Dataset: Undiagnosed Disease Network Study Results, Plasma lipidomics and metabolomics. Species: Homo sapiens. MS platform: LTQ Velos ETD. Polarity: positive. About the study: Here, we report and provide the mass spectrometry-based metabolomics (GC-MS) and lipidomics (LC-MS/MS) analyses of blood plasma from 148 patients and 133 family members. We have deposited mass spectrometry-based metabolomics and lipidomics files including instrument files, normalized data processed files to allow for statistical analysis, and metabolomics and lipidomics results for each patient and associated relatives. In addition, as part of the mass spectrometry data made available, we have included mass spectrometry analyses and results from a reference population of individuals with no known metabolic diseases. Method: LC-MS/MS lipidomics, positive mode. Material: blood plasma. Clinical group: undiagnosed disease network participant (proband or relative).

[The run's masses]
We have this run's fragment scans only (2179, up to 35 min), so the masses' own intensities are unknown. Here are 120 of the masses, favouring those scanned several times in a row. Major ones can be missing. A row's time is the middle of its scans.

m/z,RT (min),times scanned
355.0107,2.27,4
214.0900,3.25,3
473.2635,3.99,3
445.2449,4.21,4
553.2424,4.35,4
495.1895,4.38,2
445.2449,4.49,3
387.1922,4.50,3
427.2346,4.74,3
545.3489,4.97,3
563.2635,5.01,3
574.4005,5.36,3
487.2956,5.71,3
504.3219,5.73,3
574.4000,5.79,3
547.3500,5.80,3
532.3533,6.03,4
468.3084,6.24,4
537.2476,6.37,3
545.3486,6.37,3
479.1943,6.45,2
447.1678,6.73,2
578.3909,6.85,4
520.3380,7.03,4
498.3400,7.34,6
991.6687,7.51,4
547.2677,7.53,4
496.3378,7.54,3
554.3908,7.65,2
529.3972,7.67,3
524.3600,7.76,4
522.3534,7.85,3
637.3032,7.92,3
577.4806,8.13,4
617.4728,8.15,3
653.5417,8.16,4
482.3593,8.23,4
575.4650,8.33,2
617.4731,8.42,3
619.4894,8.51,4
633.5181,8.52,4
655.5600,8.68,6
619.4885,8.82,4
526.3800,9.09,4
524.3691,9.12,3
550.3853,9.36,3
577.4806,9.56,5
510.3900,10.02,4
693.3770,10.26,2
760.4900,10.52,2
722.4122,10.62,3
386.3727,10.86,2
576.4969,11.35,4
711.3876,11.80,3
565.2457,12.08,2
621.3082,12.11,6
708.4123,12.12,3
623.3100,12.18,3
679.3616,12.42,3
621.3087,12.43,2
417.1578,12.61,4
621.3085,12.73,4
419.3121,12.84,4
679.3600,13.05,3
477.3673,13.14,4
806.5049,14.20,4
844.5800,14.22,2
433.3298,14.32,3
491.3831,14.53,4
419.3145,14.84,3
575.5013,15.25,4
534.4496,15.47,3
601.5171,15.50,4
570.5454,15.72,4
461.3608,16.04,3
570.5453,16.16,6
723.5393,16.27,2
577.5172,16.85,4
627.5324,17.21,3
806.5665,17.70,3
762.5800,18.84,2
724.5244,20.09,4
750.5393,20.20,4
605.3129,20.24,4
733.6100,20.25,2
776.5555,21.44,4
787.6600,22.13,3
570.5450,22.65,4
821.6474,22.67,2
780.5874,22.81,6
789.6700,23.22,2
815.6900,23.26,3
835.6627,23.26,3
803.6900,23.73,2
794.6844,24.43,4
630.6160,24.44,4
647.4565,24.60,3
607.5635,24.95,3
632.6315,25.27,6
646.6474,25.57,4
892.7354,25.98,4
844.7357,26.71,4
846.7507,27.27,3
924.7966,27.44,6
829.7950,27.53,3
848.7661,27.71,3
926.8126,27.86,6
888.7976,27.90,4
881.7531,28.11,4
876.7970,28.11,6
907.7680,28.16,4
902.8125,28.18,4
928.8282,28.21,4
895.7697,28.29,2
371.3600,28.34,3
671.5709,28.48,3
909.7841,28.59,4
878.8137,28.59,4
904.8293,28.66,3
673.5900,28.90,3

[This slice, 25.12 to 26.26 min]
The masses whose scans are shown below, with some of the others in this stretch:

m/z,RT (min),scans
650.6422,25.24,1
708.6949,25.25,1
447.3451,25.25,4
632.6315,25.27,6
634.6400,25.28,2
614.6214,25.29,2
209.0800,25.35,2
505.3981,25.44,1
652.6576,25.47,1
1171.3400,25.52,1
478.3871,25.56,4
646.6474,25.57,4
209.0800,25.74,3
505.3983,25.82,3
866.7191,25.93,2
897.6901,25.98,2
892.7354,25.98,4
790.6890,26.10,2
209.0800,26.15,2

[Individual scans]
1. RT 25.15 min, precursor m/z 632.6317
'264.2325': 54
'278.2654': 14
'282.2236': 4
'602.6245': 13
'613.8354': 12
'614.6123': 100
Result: Composition C42H82NO2+; not identified further. This scan alone may not settle the call.

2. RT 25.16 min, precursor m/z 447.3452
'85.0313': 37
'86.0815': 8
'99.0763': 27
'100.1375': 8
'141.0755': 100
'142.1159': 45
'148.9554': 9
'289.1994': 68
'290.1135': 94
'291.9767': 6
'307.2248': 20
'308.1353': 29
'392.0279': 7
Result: Best ion formula, uncertain: C28H47O4+. Some main peaks are unassigned, so the spectrum may be mixed.

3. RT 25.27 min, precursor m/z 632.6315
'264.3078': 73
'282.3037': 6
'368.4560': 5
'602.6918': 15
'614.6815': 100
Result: Likely inorganic or metal-containing ion.

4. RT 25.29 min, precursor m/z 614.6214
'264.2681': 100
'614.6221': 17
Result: Probably Cer 42:1;O2, C42H83NO3, as [M+H-2H2O]+.
Fragment ions:
264.2681 = C18H34N+
614.6221 = precursor

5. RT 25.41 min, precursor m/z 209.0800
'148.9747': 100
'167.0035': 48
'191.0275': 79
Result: Composition C11H13O4+; not identified further. This scan alone may not settle the call. Some main peaks are unassigned, so the spectrum may be mixed.

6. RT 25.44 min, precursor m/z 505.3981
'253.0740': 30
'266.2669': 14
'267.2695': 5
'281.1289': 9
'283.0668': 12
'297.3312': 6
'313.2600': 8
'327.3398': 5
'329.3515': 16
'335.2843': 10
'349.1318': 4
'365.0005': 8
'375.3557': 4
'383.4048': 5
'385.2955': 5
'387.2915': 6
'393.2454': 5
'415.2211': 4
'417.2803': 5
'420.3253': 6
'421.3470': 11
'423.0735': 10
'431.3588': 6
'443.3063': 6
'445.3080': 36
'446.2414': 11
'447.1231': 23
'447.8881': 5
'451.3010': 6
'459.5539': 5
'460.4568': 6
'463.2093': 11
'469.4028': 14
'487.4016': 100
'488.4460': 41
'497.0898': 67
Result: Composition C30H53N2O4+; not identified further. This scan alone may not settle the call.

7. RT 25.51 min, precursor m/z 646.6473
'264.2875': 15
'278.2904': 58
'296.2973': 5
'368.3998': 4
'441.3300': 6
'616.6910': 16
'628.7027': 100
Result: Composition C43H84NO2+; not identified further. This scan alone may not settle the call. Some main peaks are unassigned, so the spectrum may be mixed.

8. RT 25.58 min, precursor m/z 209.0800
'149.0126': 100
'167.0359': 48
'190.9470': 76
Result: Composition C11H13O4+; not identified further. This scan alone may not settle the call. Some main peaks are unassigned, so the spectrum may be mixed.

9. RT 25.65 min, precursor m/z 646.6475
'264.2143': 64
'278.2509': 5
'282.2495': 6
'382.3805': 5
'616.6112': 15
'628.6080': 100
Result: Composition C43H84NO2+; not identified further. This scan alone may not settle the call. Some main peaks are unassigned, so the spectrum may be mixed.

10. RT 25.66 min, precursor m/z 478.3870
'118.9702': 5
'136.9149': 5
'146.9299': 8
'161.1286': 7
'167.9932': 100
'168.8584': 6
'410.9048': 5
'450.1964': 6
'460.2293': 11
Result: Best ion formula, uncertain: C29H52NO4+. This scan alone may not settle the call.

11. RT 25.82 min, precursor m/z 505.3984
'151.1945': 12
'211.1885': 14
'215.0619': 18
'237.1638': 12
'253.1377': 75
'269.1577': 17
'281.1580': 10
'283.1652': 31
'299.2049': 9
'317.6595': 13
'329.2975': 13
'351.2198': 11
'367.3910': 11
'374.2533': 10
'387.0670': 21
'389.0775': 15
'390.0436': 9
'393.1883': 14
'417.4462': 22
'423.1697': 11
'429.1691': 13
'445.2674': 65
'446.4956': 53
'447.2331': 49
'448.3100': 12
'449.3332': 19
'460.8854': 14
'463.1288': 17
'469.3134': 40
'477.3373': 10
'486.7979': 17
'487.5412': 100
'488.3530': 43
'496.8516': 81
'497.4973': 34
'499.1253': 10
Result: Likely siloxane background ion. This scan alone may not settle the call.

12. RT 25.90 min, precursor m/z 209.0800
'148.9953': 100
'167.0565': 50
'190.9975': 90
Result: Best ion formula, uncertain: C11H13O4+. This scan alone may not settle the call. Some main peaks are unassigned, so the spectrum may be mixed.

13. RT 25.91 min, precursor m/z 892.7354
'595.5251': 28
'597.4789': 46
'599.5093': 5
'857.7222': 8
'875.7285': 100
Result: Best ion formula, uncertain: C57H98NO6+. This scan alone may not settle the call.

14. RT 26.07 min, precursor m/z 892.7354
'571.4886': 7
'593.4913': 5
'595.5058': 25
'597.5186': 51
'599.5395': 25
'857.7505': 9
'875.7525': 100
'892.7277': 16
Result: Best ion formula, uncertain: C57H98NO6+. This scan alone may not settle the call.

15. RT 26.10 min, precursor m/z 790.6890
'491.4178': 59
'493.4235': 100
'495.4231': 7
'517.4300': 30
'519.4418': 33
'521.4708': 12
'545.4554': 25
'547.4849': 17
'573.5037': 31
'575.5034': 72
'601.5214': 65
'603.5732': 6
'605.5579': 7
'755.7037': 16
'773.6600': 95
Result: Composition C49H92NO6+; not identified further.

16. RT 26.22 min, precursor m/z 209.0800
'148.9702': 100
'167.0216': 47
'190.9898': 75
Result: Best ion formula, uncertain: C11H13O4+. This scan alone may not settle the call. Some main peaks are unassigned, so the spectrum may be mixed.

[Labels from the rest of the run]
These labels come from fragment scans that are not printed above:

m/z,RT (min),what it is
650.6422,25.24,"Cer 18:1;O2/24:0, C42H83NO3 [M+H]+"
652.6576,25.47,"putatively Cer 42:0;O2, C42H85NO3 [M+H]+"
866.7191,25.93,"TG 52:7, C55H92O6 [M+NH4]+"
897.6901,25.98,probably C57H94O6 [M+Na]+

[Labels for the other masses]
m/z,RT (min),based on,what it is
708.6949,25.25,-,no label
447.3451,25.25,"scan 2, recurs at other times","tentatively C28H47O4+ (the spectrum may be mixed) (perhaps background, or a peak's tail)"
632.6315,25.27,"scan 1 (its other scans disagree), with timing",probably [M+H-H2O]+ of the molecule that gives 650.6422 (Cer 18:1;O2/24:0)
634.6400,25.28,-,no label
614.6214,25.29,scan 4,"likely Cer 42:1;O2, C42H83NO3 [M+H-2H2O]+"
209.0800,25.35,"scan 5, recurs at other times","probably C11H13O4+ (the spectrum may be mixed) (perhaps background, or a peak's tail)"
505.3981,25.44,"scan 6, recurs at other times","probably C30H53N2O4+ (perhaps background, or a peak's tail)"
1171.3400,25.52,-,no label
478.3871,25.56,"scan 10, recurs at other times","tentatively C29H52NO4+ (perhaps background, or a peak's tail)"
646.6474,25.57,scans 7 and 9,probably C43H84NO2+ (the spectrum may be mixed)
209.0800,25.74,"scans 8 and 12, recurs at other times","probably C11H13O4+ (the spectrum may be mixed) (perhaps background, or a peak's tail)"
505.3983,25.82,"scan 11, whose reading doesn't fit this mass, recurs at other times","no label (perhaps background, or a peak's tail)"
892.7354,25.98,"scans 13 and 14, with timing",probably [M+NH4]+ of the molecule that gives 897.6901 (C57H94O6)
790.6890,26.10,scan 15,probably C49H92NO6+
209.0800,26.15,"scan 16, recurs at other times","tentatively C11H13O4+ (the spectrum may be mixed) (perhaps background, or a peak's tail)"

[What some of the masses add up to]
- At 25.24 min, 2 masses probably come from one molecule, Cer 18:1;O2/24:0 (C42H83NO3): 650.6422 [M+H]+ and 632.6315 [M+H-H2O]+.
- At 25.98 min, 2 masses probably come from one molecule, C57H94O6: 897.6901 [M+Na]+ and 892.7354 [M+NH4]+.